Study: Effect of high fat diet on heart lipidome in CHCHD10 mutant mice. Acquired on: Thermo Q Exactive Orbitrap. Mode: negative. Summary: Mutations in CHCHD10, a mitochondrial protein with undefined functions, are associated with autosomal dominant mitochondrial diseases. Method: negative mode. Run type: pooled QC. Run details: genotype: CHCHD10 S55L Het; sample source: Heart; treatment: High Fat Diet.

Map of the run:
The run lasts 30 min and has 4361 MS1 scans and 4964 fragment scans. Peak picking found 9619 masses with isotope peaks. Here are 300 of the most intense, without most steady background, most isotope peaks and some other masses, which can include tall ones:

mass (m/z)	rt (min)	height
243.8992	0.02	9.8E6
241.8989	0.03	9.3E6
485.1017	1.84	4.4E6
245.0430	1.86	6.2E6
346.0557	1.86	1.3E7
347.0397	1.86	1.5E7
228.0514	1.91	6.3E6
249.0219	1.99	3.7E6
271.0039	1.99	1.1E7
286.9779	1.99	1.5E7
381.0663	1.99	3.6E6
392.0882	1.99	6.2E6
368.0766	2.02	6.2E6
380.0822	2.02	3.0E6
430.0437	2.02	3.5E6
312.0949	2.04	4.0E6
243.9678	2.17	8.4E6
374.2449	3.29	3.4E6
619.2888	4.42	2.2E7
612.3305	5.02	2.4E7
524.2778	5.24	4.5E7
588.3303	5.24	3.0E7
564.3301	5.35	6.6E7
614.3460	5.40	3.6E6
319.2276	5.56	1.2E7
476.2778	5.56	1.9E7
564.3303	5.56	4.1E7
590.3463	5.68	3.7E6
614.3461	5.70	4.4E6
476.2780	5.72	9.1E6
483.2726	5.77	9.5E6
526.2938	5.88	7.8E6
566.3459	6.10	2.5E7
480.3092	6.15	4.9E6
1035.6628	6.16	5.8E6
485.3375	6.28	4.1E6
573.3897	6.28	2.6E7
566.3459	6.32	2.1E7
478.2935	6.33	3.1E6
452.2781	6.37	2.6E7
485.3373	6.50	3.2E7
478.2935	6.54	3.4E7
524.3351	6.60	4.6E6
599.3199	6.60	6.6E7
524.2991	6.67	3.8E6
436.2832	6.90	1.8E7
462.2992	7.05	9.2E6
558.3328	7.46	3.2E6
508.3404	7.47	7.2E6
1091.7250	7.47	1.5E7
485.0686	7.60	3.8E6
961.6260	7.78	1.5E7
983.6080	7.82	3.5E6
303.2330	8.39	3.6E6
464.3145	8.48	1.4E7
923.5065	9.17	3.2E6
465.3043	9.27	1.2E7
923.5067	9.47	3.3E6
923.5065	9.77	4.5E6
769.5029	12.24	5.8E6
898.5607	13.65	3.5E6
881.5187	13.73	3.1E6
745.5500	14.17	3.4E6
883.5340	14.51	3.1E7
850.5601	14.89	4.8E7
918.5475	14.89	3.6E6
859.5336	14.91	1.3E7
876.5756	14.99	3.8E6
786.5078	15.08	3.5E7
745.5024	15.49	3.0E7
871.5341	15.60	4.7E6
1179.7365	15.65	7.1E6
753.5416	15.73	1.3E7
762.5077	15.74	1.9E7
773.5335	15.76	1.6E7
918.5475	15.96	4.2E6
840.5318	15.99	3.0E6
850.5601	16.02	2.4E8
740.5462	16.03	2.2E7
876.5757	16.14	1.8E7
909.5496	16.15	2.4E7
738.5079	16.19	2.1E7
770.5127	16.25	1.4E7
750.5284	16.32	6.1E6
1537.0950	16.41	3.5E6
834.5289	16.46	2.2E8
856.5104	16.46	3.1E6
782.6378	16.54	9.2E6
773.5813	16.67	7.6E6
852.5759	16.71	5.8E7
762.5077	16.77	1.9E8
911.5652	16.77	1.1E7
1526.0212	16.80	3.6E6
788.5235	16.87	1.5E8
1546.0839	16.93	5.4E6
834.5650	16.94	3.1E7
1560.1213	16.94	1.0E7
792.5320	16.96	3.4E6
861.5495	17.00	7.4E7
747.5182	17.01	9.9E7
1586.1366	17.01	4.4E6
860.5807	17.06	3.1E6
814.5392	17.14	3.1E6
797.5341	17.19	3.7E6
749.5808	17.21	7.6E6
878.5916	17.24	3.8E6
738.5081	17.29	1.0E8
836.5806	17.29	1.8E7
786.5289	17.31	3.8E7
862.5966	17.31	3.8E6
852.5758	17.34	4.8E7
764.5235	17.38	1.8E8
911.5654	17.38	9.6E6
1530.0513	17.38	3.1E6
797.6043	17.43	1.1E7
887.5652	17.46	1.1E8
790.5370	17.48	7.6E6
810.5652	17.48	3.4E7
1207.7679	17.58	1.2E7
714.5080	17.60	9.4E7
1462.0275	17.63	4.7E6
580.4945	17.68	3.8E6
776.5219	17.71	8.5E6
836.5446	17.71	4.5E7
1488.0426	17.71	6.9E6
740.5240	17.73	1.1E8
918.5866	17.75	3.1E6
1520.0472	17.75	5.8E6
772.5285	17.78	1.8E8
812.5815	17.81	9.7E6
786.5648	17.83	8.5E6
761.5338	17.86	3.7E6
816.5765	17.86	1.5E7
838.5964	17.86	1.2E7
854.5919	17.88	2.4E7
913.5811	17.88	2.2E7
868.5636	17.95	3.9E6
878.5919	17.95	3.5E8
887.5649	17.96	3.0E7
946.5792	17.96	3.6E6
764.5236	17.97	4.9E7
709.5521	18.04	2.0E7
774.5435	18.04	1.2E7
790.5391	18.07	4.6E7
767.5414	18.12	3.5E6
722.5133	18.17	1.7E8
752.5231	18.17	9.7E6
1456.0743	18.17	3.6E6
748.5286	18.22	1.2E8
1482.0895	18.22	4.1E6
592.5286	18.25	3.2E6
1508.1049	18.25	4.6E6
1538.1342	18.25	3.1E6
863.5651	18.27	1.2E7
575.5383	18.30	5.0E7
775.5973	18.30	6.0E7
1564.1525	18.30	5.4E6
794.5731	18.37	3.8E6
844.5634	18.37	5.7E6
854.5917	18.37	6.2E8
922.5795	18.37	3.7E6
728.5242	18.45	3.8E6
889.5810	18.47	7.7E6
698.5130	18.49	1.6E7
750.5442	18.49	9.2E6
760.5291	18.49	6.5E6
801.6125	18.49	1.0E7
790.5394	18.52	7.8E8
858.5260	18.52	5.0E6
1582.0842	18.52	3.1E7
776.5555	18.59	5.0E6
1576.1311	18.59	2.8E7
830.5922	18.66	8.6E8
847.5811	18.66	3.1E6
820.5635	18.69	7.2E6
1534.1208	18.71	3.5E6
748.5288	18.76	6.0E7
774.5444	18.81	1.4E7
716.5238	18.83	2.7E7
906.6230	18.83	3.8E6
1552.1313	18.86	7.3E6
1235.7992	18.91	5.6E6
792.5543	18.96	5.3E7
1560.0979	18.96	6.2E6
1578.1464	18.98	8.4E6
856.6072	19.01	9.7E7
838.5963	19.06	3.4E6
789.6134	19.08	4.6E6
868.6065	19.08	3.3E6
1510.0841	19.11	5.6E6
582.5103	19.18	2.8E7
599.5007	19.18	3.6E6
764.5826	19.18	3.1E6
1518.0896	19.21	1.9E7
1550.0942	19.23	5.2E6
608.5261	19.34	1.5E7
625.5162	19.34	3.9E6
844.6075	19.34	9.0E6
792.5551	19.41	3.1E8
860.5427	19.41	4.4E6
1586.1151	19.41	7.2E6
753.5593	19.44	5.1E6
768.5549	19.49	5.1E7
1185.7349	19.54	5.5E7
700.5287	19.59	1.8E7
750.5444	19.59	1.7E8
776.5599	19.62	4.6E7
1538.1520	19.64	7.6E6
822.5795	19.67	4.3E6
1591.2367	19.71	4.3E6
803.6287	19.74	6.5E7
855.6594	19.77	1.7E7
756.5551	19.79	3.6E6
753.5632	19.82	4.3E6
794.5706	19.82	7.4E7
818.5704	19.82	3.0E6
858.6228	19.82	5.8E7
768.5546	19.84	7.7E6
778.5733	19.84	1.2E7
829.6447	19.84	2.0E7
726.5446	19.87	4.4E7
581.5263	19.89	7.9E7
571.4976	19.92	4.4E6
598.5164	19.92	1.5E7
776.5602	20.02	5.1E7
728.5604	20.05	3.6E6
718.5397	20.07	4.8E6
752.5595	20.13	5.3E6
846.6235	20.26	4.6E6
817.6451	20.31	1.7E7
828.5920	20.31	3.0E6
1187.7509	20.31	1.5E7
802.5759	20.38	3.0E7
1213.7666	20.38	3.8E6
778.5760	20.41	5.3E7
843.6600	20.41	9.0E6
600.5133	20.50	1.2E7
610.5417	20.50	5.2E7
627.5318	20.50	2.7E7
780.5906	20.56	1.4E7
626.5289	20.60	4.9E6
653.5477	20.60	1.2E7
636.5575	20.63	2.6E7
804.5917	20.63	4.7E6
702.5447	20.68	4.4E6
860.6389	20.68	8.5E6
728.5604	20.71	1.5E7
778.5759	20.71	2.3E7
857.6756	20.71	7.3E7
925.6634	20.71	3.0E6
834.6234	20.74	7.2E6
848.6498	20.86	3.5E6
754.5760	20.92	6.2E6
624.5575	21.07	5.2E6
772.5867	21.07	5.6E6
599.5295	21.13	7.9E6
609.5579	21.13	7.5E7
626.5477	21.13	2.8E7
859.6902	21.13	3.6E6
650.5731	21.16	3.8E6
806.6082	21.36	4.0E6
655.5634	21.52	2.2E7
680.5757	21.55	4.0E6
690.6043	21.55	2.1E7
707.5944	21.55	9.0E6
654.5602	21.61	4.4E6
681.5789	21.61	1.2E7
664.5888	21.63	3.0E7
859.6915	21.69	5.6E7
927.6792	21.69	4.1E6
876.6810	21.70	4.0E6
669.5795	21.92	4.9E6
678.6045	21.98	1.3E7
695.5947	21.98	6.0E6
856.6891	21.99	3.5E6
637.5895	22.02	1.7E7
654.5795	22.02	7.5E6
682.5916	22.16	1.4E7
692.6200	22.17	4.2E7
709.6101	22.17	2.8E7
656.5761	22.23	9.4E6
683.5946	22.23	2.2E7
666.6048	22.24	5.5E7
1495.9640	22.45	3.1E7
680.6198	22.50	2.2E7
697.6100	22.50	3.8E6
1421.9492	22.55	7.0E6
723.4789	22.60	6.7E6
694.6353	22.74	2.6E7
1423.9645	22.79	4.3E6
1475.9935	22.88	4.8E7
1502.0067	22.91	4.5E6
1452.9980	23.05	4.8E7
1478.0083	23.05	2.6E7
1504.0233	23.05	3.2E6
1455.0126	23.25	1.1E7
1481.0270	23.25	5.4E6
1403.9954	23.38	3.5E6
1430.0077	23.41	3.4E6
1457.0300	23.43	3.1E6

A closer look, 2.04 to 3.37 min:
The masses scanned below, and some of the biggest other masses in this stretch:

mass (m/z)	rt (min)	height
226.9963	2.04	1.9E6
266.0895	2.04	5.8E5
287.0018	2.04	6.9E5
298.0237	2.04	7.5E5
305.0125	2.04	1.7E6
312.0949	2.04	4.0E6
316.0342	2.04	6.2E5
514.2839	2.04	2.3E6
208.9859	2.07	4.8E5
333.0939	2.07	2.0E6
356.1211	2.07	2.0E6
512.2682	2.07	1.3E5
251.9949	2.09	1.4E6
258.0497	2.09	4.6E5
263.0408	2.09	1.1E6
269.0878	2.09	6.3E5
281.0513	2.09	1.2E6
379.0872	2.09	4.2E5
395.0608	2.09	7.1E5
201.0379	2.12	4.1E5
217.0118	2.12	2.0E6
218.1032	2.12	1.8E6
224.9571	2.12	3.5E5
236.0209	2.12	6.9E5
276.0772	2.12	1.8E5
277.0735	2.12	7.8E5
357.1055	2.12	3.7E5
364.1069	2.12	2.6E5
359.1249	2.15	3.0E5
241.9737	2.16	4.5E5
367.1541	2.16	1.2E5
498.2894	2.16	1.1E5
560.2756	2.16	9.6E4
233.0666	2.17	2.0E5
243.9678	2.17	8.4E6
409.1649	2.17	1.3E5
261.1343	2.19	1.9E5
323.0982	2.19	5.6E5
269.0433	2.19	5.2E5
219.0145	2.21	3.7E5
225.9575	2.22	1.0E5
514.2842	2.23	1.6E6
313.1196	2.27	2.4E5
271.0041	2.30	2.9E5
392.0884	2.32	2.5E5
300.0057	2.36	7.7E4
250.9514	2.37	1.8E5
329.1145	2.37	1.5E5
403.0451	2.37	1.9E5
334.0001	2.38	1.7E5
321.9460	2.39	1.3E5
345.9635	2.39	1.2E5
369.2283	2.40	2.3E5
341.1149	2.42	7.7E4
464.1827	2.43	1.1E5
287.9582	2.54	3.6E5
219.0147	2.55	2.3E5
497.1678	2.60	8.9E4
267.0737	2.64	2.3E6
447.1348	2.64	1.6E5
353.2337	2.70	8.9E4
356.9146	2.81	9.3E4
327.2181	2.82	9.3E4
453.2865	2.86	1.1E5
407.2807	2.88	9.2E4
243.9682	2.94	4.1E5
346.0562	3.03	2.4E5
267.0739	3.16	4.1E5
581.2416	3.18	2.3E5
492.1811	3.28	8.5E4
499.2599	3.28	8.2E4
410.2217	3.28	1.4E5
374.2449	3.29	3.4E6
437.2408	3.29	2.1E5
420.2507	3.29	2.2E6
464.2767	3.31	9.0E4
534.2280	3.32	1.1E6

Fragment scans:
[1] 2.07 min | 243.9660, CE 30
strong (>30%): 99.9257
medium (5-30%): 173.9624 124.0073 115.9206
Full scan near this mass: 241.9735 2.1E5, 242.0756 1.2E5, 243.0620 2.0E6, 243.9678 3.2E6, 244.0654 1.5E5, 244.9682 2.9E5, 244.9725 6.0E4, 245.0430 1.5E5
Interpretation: Reads as inorganic or metal-containing ion. Confidence 0.80.

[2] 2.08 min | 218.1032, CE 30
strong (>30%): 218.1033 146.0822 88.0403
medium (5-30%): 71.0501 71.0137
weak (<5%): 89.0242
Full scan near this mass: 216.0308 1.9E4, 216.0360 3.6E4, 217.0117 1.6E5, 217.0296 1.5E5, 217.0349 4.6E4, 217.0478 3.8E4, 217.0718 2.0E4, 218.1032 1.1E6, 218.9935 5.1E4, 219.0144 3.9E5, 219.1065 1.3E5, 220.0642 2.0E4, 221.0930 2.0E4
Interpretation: Level 2: pantothenic acid | C9H17NO5 | [M-H]- | CC(C)(CO)C(O)C(=O)NCCC(=O)O.
Peak assignments: 71.0137 C3H3O2-; 71.0501 C4H7O- from *C(C)(C)CO; 88.0403 C3H6NO2-; 146.0822 C6H12NO3- from *NC(=O)C(O)C(C)(C)CO; 218.1033 precursor

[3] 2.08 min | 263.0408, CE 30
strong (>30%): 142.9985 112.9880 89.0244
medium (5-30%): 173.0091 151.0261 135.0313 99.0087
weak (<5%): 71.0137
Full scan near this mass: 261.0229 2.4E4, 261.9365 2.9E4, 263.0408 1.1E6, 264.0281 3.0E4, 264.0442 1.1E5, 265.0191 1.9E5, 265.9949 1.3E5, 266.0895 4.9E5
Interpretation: The ion is C9H11O9-. Confidence 0.96.
Candidates for C9H12O9 [M-H]-, with the chance of each: CC(O)C(=O)OC(O)(CO)C1OC(=O)C(O)=C1O (0.07); CC(O)C(=O)OC1(CO)OC(=O)C(CO)OC1=O (0.07); other (0.86)
Peak assignments: 71.0137 C3H3O2-; 89.0244 C3H5O3-; 99.0087 C4H3O3-; 112.9880 C4HO4-; 142.9985 C5H3O5-; 173.0091 C6H5O6- (C3H6O3 lost)

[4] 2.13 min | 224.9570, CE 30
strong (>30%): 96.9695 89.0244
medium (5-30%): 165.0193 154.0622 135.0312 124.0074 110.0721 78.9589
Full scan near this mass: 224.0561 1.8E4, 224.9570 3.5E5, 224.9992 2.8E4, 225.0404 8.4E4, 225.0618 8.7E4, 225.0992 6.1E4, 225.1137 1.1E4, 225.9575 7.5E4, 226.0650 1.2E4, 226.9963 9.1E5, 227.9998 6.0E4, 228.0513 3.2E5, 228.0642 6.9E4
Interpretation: Unknown.

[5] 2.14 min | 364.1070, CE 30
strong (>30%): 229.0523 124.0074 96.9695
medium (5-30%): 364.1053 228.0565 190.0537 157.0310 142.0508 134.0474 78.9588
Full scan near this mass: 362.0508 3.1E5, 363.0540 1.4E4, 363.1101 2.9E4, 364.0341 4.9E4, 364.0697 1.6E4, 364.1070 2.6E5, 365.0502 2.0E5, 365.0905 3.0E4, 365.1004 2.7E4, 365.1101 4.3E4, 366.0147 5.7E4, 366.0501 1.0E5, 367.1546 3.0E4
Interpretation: Not annotated.

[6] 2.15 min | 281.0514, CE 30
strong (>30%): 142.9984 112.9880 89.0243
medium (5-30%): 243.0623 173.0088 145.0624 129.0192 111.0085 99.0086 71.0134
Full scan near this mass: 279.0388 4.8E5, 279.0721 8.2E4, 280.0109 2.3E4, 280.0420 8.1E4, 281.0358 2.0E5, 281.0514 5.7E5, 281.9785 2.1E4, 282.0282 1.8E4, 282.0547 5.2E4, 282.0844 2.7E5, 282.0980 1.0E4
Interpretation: Tentative composition C9H13O10-. Confidence 0.69.
Candidates for C9H14O10 [M-H]-, with the chance of each: 2,3,5-trihydroxy-4-(2-hydroxypropanoyloxy)hexanedioic acid, CC(O)C(=O)OC(C(O)C(=O)O)C(O)C(O)C(=O)O (0.06); O=C(O)CC(O)(CC(=O)OC(O)C(O)CO)C(=O)O (0.04); O=C(O)C(C(=O)O)C1(O)OC(CO)C(O)C(O)C1O (in silico) (0.03); other (0.87)
Peak assignments: 71.0134 C3H3O2-; 89.0243 C3H5O3-; 99.0086 C4H3O3-; 111.0085 C5H3O3-; 112.9880 C4HO4-; 129.0192 C5H5O4-; 142.9984 C5H3O5-; 173.0088 C6H5O6-

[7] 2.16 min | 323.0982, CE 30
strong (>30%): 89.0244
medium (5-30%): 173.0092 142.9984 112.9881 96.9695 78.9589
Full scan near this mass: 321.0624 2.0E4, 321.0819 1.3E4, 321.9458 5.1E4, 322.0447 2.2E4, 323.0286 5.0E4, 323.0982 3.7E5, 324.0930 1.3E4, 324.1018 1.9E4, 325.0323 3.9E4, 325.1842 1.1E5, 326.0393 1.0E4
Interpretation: The ion is C12H19O10-. Confidence 0.97.
Peak assignments: 89.0244 C3H5O3-; 112.9881 C4HO4-; 142.9984 C5H3O5-; 173.0092 C6H5O6-

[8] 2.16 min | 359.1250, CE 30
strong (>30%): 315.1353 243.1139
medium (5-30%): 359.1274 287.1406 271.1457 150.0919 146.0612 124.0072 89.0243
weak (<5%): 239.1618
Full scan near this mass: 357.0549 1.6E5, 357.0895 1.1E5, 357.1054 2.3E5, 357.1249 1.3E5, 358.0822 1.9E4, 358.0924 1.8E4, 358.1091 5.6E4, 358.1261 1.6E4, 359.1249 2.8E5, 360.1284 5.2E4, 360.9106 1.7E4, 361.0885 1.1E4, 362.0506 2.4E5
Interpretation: C18H19N2O6- fits the precursor's mass; [M-H]- of C18H20N2O6. Structure not assigned.
Peak assignments: 89.0243 C3H5O3-; 146.0612 C9H8NO-; 150.0919 C9H12NO-; 243.1139 C14H15N2O2-; 271.1457 C16H19N2O2- (C2O4 lost); 287.1406 C16H19N2O3- (C2O3 lost); 315.1353 C17H19N2O4- (CO2 lost); 359.1274 precursor

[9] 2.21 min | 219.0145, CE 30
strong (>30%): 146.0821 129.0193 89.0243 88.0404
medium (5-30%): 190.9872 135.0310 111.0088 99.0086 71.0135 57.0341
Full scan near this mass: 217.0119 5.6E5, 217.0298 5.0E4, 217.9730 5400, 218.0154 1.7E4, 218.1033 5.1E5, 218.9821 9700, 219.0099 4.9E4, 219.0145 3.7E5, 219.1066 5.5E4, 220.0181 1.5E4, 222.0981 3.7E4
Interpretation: The ion is C7H7O8-. This scan alone may not settle the call. Confidence 0.97.
Peak assignments: 57.0341 C3H5O-; 71.0135 C3H3O2-; 89.0243 C3H5O3-; 99.0086 C4H3O3-; 111.0088 C5H3O3-; 129.0193 C5H5O4- (C2H2O4 lost)

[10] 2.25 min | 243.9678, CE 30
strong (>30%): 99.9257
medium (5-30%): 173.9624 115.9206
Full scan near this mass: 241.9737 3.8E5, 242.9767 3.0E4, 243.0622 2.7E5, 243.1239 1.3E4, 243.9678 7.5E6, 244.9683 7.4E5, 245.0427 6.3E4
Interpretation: Reads as inorganic or metal-containing ion. Confidence 0.80.

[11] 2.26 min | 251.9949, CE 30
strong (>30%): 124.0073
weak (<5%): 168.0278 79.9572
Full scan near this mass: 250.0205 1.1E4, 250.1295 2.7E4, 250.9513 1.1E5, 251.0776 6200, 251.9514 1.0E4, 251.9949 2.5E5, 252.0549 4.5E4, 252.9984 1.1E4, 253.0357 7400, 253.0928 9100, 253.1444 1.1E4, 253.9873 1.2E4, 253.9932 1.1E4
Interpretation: Tentative formulas, best first: C5H8N3O5P2-, score 0.14.

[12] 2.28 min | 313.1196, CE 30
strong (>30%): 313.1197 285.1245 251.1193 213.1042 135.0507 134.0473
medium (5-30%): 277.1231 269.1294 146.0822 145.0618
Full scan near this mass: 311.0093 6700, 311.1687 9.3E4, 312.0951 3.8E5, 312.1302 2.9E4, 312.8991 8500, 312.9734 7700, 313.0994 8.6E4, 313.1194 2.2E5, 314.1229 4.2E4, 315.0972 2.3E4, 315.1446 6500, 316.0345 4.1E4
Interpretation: Neutral losses: CO to 285.1245, CO2 to 269.1294.

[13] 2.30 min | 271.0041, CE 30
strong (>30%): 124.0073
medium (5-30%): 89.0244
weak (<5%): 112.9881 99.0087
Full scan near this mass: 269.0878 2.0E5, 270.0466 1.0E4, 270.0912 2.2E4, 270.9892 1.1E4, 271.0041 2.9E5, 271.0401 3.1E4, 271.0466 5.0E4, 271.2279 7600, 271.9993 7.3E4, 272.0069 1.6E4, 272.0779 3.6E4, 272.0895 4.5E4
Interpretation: Tentative composition C4H12N2NaO6S2-. This ion alone may not settle the call. Confidence 0.87.
Peak assignments: 89.0244 C3H5O3-; 99.0087 C4H3O3-; 112.9881 C4HO4-; 124.0073 C2H6NO3S-

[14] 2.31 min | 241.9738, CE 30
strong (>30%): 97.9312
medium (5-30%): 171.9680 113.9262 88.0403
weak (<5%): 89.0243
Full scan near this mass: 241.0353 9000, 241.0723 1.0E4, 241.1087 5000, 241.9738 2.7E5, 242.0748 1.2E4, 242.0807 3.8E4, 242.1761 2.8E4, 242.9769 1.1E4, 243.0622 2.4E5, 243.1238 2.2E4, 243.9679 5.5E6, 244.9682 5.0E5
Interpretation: Reads as inorganic or metal-containing ion. Confidence 0.80.

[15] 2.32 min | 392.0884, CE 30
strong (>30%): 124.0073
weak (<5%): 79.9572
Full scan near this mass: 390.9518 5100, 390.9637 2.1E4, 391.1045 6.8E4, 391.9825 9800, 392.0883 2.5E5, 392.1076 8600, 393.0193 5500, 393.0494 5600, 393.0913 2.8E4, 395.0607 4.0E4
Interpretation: Not annotated.

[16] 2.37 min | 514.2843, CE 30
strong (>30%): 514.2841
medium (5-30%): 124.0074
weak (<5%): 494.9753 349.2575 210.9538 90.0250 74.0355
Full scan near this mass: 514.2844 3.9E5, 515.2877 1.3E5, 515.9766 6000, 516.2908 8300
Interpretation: Tentative composition C26H44NO7S-. Confidence 0.86.
Candidates for C26H45NO7S [M-H]-, with the chance of each: CC(CCC(=O)NCCS(=O)(=O)O)C1CCC2C3(O)CCC4CC(O)CCC4(C)C3CC(O)C12C (0.16); CC(CCC(=O)NCCS(=O)(=O)O)C1CCC2C3CC(O)C4CC(O)CCC4(C)C3CC(O)C12C (0.09); taurohyocholic acid, CC(CCC(=O)NCCS(=O)(=O)O)C1CCC2C3C(O)C(O)C4CC(O)CCC4(C)C3CCC12C (0.09); other (0.66)
Peak assignments: 124.0074 C2H6NO3S-; 349.2575 C22H37OS-; 514.2841 precursor

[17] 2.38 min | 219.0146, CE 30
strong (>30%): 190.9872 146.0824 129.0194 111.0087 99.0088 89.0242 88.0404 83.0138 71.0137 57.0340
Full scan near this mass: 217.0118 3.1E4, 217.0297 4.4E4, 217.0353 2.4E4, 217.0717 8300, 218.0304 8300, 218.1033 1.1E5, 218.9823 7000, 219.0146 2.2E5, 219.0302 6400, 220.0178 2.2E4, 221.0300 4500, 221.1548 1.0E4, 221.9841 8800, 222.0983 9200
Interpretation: The ion is C7H7O8-. This scan alone may not settle the call. Confidence 0.97.
Peak assignments: 57.0340 C3H5O-; 71.0137 C3H3O2-; 83.0138 C4H3O2-; 89.0242 C3H5O3-; 99.0088 C4H3O3-; 111.0087 C5H3O3-; 129.0194 C5H5O4- (C2H2O4 lost)

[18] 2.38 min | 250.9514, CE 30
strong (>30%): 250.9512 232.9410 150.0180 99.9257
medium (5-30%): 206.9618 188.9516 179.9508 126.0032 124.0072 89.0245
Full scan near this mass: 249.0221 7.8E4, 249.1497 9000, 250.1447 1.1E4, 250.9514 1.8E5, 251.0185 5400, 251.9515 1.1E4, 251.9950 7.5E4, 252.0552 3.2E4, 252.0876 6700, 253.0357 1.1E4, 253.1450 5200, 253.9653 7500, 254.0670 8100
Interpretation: Reads as inorganic or metal-containing ion. Confidence 0.80.

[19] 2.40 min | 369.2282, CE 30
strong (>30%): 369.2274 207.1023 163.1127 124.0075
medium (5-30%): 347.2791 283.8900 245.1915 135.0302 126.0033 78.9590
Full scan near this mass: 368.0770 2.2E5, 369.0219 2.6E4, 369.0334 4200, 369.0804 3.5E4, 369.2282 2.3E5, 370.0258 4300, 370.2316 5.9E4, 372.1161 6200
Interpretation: No confident match or formula.

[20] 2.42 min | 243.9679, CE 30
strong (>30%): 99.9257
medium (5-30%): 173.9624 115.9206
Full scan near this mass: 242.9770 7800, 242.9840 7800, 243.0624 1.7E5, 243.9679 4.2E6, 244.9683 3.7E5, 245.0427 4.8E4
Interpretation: Reads as inorganic or metal-containing ion. Confidence 0.80.

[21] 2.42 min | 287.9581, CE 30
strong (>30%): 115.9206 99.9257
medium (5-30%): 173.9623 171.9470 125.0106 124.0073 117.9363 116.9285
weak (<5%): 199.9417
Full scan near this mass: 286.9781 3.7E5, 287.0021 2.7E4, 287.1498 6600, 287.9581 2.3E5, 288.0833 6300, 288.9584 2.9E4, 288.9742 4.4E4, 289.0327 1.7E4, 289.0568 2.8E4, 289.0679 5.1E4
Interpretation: Reads as inorganic or metal-containing ion. Confidence 0.80.

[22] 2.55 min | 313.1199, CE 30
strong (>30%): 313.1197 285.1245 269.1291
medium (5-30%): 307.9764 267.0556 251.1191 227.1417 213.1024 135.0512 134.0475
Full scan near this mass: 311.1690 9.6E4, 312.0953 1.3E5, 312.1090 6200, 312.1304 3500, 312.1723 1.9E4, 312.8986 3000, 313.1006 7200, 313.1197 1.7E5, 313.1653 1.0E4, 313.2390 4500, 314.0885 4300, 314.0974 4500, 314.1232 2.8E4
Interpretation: Neutral losses: CO to 285.1245, CO2 to 269.1291. Tentative formulas, best first: C17H17N2O4-, score 0.61. If right, neutral C17H18N2O4, [M-H]-. Assuming C17H17N2O4-: fragment formulas: 285.1245 C16H17N2O3-, 269.1291 C16H17N2O2-, 251.1191 C16H15N2O-, 213.1024 C13H13N2O-.

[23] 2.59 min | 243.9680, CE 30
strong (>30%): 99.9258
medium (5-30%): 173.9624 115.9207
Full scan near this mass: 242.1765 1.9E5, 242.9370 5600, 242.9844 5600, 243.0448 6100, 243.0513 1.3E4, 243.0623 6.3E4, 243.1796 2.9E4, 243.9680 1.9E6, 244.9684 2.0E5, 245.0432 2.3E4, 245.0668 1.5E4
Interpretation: Reads as inorganic or metal-containing ion. Confidence 0.80.

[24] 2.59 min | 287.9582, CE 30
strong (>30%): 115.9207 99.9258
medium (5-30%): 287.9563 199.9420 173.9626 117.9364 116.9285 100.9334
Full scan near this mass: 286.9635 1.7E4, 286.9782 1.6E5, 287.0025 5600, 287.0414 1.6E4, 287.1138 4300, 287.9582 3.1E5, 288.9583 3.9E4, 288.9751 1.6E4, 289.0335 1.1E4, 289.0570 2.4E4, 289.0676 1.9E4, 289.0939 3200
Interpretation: Reads as inorganic or metal-containing ion. Confidence 0.80.

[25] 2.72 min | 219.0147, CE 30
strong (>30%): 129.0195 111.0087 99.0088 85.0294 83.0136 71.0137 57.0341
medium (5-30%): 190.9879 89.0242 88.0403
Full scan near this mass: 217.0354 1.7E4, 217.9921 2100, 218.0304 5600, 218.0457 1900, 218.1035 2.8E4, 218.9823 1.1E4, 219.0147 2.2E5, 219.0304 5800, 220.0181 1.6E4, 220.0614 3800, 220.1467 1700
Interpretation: The ion is C7H7O8-. Confidence 0.99.
Peak assignments: 57.0341 C3H5O-; 71.0137 C3H3O2-; 83.0136 C4H3O2-; 85.0294 C4H5O2-; 89.0242 C3H5O3-; 99.0088 C4H3O3-; 111.0087 C5H3O3-; 129.0195 C5H5O4- (C2H2O4 lost)

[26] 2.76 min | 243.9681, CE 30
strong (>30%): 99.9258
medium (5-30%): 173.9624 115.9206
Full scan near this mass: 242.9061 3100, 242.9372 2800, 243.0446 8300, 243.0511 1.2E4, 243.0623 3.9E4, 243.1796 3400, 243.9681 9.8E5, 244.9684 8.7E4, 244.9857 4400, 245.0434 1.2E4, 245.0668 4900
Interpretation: Reads as inorganic or metal-containing ion. Confidence 0.80.

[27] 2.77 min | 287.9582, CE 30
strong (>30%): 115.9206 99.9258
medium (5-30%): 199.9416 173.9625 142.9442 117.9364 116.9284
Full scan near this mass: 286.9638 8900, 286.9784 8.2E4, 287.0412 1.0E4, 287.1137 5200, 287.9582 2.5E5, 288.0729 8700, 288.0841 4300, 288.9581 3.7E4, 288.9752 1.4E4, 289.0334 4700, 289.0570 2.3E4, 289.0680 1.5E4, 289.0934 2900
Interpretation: Reads as inorganic or metal-containing ion. Confidence 0.80.

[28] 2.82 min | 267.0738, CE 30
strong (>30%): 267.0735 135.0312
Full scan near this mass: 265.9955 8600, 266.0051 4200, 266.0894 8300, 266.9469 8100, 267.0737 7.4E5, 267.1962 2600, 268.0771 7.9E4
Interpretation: Ion C10H11N4O5-, likely [M-H]- of C10H12N4O5; structure open. This scan alone may not settle the call. Confidence 0.78.
Candidates for C10H12N4O5 [M-H]-, with the chance of each: Inosine, O=c1nc[nH]c2c1ncn2C1OC(CO)C(O)C1O (0.31); Allopurinol riboside, OCC1OC(n2ncc3c(O)ncnc32)C(O)C1O (0.09); other (0.60)
Peak assignments: 135.0312 C5H3N4O-; 267.0735 precursor

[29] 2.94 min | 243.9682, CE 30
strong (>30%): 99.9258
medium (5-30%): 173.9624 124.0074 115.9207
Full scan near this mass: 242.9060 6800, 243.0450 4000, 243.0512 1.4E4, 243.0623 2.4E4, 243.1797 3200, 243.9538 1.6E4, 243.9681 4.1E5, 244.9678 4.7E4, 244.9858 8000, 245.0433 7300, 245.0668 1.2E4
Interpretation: Reads as inorganic or metal-containing ion. Confidence 0.80.

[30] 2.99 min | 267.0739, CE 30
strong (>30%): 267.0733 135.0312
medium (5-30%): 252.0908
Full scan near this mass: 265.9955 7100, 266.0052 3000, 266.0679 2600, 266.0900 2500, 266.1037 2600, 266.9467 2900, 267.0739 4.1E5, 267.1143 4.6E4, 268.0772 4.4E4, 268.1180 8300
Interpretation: Ion C10H11N4O5-, likely [M-H]- of C10H12N4O5; structure open. Confidence 0.84.
Candidates for C10H12N4O5 [M-H]-, with the chance of each: Inosine, O=c1nc[nH]c2c1ncn2C1OC(CO)C(O)C1O (0.38); Allopurinol riboside, OCC1OC(n2ncc3c(O)ncnc32)C(O)C1O (0.11); other (0.51)
Peak assignments: 135.0312 C5H3N4O-; 267.0733 precursor

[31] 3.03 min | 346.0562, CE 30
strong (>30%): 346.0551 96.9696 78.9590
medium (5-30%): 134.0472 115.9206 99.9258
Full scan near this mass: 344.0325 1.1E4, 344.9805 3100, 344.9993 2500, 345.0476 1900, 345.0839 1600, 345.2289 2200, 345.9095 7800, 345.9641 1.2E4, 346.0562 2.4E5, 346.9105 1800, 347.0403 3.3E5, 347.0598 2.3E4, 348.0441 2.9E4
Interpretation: Likely adenosine 5'-monophosphate, Nc1ncnc2c1ncn2C1OC(COP(=O)(O)O)C(O)C1O (C10H14N5O7P, [M-H]-). Confidence 0.84.
Candidates for C10H14N5O7P [M-H]-, with the chance of each: adenosine 5'-monophosphate, Nc1ncnc2c1ncn2C1OC(COP(=O)(O)O)C(O)C1O (0.84); other (0.16)
Peak assignments: 78.9590 O3P- metaphosphate; 96.9696 H2O4P- dihydrogen phosphate; 134.0472 C5H4N5- deprotonated adenine; 346.0551 precursor

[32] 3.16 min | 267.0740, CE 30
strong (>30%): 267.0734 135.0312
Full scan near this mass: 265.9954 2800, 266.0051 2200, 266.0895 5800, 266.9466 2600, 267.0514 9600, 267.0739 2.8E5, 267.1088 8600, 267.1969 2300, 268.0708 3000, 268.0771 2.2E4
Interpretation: Tentative composition C10H11N4O5-. Confidence 0.54.
Candidates for C10H12N4O5 [M-H]-, with the chance of each: Inosine, O=c1nc[nH]c2c1ncn2C1OC(CO)C(O)C1O (0.38); Allopurinol riboside, OCC1OC(n2ncc3c(O)ncnc32)C(O)C1O (0.04); other (0.58)
Peak assignments: 135.0312 C5H3N4O-; 267.0734 precursor

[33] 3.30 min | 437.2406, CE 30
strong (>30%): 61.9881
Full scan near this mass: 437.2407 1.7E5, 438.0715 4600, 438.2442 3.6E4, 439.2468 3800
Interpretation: Tentative formulas, best first: C21H33N4O6-, score 0.50.

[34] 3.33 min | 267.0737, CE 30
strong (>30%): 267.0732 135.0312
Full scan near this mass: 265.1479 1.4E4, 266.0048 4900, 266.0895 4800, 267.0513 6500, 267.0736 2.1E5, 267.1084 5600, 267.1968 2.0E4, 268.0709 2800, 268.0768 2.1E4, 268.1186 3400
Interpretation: [M-H]- of C10H12N4O5; a weak lead is Inosine, O=c1nc[nH]c2c1ncn2C1OC(CO)C(O)C1O or something close to it. Confidence 0.56.
Candidates for C10H12N4O5 [M-H]-, with the chance of each: Inosine, O=c1nc[nH]c2c1ncn2C1OC(CO)C(O)C1O (0.38); Allopurinol riboside, OCC1OC(n2ncc3c(O)ncnc32)C(O)C1O (0.14); O=c1c2[nH]cnc2ncn1C1OC(CO)C(O)C1O (0.04); other (0.44)
Peak assignments: 135.0312 C5H3N4O-; 267.0732 precursor

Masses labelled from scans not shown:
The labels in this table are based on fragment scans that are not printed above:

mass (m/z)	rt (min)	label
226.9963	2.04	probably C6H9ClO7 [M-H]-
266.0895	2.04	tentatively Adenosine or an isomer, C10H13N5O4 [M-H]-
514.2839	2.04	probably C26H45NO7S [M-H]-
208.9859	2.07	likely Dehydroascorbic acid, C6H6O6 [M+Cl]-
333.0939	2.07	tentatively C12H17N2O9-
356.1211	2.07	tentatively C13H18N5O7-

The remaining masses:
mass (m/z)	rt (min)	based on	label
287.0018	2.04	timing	probably [M+CF3COO]- of the molecule that gives 208.9859 (likely Dehydroascorbic acid)
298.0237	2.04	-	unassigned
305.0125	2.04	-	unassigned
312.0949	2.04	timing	probably [M+HCOO]- of the molecule that gives 266.0895 (tentatively Adenosine or an isomer)
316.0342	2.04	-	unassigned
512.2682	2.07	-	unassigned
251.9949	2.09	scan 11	unassigned
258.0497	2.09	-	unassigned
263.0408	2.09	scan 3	C9H11O9-
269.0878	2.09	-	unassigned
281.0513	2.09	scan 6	tentatively C9H13O10-
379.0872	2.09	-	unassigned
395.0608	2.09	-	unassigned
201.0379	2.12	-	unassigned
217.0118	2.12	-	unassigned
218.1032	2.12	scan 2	putatively pantothenic acid, C9H17NO5 [M-H]-
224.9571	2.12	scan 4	unassigned
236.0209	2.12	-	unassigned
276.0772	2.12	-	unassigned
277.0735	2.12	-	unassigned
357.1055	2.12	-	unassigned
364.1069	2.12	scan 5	unassigned
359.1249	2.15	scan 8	probably C18H20N2O6 [M-H]-
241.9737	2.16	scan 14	probably an inorganic or metal-containing ion
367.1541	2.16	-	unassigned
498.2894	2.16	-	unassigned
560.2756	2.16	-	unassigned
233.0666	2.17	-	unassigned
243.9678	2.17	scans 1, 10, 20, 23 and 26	probably an inorganic or metal-containing ion
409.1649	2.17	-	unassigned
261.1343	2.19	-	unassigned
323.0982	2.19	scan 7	C12H19O10-
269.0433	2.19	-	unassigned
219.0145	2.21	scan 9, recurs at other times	probably C7H7O8- (perhaps background, or a peak's tail)
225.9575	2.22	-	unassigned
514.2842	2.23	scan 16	tentatively C26H44NO7S-
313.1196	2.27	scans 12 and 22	unassigned
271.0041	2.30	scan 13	tentatively C4H12N2NaO6S2-
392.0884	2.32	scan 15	unassigned
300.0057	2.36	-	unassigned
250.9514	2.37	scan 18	probably an inorganic or metal-containing ion
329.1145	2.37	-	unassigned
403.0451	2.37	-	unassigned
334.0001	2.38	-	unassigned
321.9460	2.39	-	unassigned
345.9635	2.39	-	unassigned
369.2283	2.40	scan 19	unassigned
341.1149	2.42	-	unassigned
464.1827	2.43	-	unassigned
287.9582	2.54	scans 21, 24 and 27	probably an inorganic or metal-containing ion
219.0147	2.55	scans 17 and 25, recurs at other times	probably C7H7O8- (perhaps background, or a peak's tail)
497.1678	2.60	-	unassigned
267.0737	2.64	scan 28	probably C10H12N4O5 [M-H]-
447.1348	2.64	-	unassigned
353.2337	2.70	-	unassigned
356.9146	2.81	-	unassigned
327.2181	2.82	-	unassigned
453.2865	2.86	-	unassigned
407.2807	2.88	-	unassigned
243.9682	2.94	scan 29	probably an inorganic or metal-containing ion
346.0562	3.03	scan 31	likely adenosine 5'-monophosphate, C10H14N5O7P [M-H]-
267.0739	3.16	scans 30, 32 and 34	tentatively Inosine or an isomer, C10H12N4O5 [M-H]-
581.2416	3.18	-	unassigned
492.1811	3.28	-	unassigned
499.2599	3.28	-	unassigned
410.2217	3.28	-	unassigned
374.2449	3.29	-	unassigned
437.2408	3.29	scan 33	unassigned
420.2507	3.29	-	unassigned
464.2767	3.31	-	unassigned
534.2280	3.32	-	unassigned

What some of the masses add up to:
- At 2.04 min, 2 masses probably come from one molecule, tentatively Adenosine or an isomer (C10H13N5O4): 266.0895 [M-H]- and 312.0949 [M+HCOO]-.
- At 2.07 min, 2 masses probably come from one molecule, likely Dehydroascorbic acid (C6H6O6): 208.9859 [M+Cl]- and 287.0018 [M+CF3COO]-.